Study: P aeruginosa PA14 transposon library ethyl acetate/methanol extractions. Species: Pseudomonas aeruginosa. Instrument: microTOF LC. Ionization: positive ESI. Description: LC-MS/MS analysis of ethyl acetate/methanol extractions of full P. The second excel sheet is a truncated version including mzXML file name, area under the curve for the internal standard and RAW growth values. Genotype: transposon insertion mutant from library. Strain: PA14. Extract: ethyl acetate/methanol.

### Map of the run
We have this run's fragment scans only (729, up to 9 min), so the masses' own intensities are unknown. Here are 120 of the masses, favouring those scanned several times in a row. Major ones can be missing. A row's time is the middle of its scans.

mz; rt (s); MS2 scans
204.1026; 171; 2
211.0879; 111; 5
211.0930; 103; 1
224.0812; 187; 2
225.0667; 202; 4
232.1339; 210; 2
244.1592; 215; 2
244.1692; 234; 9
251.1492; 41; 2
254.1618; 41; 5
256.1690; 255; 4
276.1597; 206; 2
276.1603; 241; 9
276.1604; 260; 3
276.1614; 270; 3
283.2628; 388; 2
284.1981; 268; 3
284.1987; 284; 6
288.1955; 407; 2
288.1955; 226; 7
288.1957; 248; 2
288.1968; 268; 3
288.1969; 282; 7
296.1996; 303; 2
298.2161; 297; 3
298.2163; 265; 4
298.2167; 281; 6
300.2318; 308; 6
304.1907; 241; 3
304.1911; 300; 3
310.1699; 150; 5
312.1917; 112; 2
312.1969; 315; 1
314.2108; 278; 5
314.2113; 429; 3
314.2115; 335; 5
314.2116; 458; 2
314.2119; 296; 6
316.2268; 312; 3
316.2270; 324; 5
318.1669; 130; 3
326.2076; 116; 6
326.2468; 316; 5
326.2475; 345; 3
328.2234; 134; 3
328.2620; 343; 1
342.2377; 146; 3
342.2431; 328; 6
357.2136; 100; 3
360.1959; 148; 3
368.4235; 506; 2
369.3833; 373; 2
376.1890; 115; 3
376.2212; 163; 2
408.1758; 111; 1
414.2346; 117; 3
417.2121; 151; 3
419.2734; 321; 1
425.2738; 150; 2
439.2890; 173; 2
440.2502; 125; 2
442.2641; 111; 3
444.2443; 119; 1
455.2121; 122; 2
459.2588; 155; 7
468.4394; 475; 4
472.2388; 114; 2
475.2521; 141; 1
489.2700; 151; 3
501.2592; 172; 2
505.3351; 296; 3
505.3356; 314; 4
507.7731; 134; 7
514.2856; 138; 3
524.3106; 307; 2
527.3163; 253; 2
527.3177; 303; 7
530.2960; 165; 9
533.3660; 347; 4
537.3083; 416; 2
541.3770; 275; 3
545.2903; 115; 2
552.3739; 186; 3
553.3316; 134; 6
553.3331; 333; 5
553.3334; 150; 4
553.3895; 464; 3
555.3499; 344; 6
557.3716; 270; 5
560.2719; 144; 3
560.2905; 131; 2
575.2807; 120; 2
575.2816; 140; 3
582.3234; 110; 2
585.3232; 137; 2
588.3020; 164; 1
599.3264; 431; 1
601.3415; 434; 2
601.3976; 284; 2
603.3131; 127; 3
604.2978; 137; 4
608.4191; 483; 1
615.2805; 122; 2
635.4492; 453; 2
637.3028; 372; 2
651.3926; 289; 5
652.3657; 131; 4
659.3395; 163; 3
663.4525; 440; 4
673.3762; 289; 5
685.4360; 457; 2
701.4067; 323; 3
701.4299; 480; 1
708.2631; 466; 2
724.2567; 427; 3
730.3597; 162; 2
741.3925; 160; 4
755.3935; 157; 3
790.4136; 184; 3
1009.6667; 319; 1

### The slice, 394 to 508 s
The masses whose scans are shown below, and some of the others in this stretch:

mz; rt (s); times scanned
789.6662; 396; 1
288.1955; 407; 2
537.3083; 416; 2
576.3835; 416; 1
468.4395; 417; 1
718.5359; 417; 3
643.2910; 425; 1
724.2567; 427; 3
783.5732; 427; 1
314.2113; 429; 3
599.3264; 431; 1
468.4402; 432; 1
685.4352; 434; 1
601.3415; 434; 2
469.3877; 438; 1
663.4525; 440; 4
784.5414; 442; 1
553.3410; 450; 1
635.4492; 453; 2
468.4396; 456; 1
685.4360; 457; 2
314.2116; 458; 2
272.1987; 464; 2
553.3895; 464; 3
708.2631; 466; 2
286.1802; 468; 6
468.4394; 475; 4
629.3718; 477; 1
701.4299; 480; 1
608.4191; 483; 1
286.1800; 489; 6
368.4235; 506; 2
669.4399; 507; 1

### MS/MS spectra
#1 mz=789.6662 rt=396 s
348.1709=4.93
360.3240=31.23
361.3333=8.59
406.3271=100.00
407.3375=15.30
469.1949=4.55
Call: Tentative composition C46H90N2NaO6+.
Peak assignments:
- 361.3333: C21H45O4+

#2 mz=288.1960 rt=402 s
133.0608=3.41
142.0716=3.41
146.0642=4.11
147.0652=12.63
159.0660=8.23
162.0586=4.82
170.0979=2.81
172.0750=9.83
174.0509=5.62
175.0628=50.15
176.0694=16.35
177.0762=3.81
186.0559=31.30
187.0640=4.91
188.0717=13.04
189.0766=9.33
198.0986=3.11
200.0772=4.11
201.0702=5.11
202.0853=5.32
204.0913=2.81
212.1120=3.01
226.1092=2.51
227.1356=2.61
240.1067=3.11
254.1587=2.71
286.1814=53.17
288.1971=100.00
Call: Composition C18H26NO2+; not identified further.
Peak assignments:
- 170.0979: C12H12N+
- 172.0750: C11H10NO+
- 176.0694: C10H10NO2+
- 188.0717: C11H10NO2+
- 202.0853: C12H12NO2+ (loss of C6H14)
- 288.1971: C18H26NO2+ precursor

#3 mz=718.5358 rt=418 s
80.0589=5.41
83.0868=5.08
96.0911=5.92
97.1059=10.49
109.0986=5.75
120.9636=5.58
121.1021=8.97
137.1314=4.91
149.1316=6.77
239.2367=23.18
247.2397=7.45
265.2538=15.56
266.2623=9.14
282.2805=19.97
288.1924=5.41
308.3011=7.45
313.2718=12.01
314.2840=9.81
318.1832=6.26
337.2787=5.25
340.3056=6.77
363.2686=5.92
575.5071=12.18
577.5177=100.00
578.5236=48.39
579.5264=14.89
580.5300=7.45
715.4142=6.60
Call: A weak lead: PE 34:1, C39H76NO8P, [M+H]+. A better scan would help confirm this.
Peak assignments:
- 83.0868: C6H11+
- 121.1021: C9H13+
- 137.1314: C10H17+
- 149.1316: C11H17+
- 239.2367: C16H31O+
- 247.2397: C18H31+
- 265.2538: C18H33O+
- 282.2805: C18H36NO+
- 313.2718: C19H37O3+
- 314.2840: C22H36N+
- 575.5071: C37H67O4+
- 577.5177: C37H69O4+

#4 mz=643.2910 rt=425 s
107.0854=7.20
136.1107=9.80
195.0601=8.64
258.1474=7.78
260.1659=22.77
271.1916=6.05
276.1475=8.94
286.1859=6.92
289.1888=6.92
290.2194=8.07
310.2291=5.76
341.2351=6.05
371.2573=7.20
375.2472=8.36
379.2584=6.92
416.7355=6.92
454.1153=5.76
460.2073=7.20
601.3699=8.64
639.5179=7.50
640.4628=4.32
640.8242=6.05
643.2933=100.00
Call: Tentative composition C33H50NaO7P2+. Another ion of the same compound would help confirm this.
Peak assignments:
- 107.0854: C8H11+
- 271.1916: C15H27O4+
- 289.1888: C13H31NaO3P+
- 643.2933: C33H50NaO7P2+ precursor

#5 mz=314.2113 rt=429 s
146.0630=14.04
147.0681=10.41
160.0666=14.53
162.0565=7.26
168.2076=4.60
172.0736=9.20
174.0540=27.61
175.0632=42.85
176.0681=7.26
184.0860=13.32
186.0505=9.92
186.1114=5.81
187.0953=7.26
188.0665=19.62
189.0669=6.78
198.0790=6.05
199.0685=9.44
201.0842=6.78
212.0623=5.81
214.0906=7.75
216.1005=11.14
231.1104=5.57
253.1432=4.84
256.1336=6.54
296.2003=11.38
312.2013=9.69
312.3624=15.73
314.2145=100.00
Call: C20H28NO2+; most likely C20H27NO2 as [M+H]+. No structure assigned.

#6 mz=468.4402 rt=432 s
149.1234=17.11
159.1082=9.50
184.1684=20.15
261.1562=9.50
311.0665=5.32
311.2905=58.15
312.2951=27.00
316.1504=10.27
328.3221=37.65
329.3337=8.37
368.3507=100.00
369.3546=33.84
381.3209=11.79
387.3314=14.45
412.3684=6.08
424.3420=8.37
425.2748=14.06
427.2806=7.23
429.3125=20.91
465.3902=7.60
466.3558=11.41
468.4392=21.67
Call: [M+H]+ of C29H57NO3; a weak lead is CCCCCCCCCCCCCCCCCC(=O)OCCN1C(C)(C)CC(O)CC1(C)C or something close to it. Class: Fatty Acyls. A better scan would help confirm this.
Peak assignments:
- 184.1684: C11H22NO+
- 328.3221: C20H42NO2+
- 368.3507: C23H46NO2+
- 468.4392: C29H58NO3+ precursor

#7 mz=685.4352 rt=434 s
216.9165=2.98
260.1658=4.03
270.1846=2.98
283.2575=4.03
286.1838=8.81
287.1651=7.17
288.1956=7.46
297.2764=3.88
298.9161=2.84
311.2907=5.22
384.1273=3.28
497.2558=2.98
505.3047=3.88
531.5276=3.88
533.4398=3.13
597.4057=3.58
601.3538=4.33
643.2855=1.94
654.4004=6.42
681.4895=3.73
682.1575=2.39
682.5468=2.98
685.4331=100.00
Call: Tentative composition C42H63NaO4P+. Another ion of the same compound would help confirm this.

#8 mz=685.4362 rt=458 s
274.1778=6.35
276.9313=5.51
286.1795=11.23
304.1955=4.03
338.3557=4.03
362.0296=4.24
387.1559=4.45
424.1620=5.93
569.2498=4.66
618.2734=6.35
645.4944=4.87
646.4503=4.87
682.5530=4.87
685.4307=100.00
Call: Composition C42H63NaO4P+; not identified further. Another ion of the same compound would help confirm this.

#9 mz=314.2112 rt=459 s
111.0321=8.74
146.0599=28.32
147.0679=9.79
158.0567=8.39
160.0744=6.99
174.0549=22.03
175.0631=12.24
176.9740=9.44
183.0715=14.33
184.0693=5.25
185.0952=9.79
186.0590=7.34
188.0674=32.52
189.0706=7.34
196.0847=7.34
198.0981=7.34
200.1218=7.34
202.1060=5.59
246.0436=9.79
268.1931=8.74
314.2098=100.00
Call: Tentative composition C20H28NO2+.

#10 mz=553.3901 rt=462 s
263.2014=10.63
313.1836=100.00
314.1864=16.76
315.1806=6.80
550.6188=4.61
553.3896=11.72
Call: C30H58NaO5S+; most likely C30H58O5S as [M+Na]+. No structure assigned.
Possible structures for C30H58O5S [M+Na]+ (probability):
- Didodecyl 3,3'-sulphinylbispropionate, CCCCCCCCCCCCOC(=O)CC[S+]([O-])CCC(=O)OCCCCCCCCCCCC, p=0.37
- something else, p=0.63

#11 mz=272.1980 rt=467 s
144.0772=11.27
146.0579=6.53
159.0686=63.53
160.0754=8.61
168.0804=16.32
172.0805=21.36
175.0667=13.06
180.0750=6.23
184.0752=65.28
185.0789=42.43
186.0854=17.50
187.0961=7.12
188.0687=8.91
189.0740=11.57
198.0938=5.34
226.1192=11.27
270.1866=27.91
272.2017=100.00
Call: Reads as magnesium adduct ion (MgC13H27N3Na+). A better scan would help confirm this.

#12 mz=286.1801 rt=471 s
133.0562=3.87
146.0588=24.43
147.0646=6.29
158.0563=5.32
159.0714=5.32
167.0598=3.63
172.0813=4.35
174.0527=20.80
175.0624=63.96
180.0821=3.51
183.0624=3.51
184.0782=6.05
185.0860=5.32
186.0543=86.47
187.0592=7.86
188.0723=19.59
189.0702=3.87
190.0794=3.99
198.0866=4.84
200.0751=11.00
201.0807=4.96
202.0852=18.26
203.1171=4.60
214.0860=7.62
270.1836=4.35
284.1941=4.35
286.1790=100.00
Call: Reads as calcium adduct ion (CaC15H29NNa+).

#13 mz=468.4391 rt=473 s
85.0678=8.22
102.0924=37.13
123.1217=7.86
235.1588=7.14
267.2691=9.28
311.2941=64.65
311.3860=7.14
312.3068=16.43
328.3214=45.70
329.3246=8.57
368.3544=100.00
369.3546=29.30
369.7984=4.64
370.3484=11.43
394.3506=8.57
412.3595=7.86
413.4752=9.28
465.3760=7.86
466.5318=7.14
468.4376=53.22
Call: [M+H]+ of C29H57NO3; probably CCCCCCCCCCCCCCCCCC(=O)OCCN1C(C)(C)CC(O)CC1(C)C or a near isomer. Class: Fatty Acyls.
Peak assignments:
- 102.0924: C5H12NO+
- 267.2691: C18H35O+
- 311.2941: C20H39O2+
- 328.3214: C20H42NO2+
- 368.3544: C23H46NO2+
- 369.3546: C27H45+
- 370.3484: C26H44N+
- 468.4376: C29H58NO3+ precursor

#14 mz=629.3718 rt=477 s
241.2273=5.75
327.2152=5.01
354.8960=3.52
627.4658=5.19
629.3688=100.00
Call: Tentative composition C37H49N4O5+.
Peak assignments:
- 241.2273: C14H29N2O+
- 629.3688: C37H49N4O5+ precursor

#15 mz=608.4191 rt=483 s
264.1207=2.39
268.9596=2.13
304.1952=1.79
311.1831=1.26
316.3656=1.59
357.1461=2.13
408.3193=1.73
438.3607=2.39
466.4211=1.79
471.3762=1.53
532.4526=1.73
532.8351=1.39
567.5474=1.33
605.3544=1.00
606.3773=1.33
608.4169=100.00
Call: Tentative composition C36H60NNaO3P+. Another ion of the same compound would help confirm this.

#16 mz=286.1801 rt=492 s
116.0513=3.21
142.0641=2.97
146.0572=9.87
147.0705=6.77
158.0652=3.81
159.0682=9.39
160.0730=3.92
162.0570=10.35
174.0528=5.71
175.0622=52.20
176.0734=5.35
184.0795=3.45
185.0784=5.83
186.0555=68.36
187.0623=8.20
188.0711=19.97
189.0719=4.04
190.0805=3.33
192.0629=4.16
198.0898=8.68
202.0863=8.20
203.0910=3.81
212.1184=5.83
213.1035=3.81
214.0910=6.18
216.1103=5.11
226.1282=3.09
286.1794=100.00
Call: C18H24NO2+; most likely C18H23NO2 as [M+H]+. No structure assigned.
Possible structures for C18H23NO2 [M+H]+ (probability):
- CCCCCC=CCc1c(C)c(O)c2ccccc2[n+]1[O-], p=0.04
- 1-hydroxy-2-(non-1-en-1-yl)quinolin-4-one, CCCCCCCC=Cc1cc(=O)c2ccccc2n1O, p=0.03
- 1-hydroxy-2-[(E)-non-2-enyl]quinolin-4-one, CCCCCCC=CCc1cc(=O)c2ccccc2n1O, p=0.03
- something else, p=0.90
Peak assignments:
- 116.0513: C8H6N+
- 142.0641: C10H8N+
- 174.0528: C10H8NO2+
- 186.0555: C11H8NO2+
- 188.0711: C11H10NO2+ (loss of C7H14)
- 198.0898: C13H12NO+ (loss of C5H12O)
- 202.0863: C12H12NO2+ (loss of C6H12)
- 286.1794: C18H24NO2+ precursor

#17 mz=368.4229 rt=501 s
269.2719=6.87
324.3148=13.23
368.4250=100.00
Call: Tentative composition C25H54N+. A better scan would help confirm this.

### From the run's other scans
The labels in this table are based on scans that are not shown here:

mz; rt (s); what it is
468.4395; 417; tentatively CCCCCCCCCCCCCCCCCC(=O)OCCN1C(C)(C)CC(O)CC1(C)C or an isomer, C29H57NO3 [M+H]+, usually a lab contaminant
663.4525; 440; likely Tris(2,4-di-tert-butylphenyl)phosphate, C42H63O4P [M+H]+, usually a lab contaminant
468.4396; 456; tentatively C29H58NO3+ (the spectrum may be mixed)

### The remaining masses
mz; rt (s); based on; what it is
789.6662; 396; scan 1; tentatively C46H90N2NaO6+
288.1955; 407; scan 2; C18H26NO2+
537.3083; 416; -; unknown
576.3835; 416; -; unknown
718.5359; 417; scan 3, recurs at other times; tentatively PE 34:1, C39H76NO8P [M+H]+ (perhaps background, or a peak's tail)
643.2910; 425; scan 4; tentatively C33H50NaO7P2+
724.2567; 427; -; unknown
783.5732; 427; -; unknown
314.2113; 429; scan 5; probably C20H27NO2 [M+H]+
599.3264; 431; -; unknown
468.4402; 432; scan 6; tentatively CCCCCCCCCCCCCCCCCC(=O)OCCN1C(C)(C)CC(O)CC1(C)C or an isomer, C29H57NO3 [M+H]+, usually a lab contaminant
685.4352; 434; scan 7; tentatively C42H63NaO4P+
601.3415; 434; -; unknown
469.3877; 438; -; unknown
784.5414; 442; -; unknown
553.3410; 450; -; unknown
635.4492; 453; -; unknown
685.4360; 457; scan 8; probably C42H63NaO4P+
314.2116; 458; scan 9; tentatively C20H28NO2+
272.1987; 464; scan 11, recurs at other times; probably a magnesium adduct ion (perhaps background, or a peak's tail)
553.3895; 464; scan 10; probably C30H58O5S [M+Na]+
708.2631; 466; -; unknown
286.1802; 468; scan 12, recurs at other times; probably a calcium adduct ion (perhaps background, or a peak's tail)
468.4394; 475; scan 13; likely CCCCCCCCCCCCCCCCCC(=O)OCCN1C(C)(C)CC(O)CC1(C)C or an isomer, C29H57NO3 [M+H]+, usually a lab contaminant
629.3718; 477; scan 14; tentatively C37H49N4O5+
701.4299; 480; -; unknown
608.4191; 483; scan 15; tentatively C36H60NNaO3P+
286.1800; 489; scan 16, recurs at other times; probably C18H23NO2 [M+H]+ (perhaps background, or a peak's tail)
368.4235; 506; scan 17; tentatively C25H54N+
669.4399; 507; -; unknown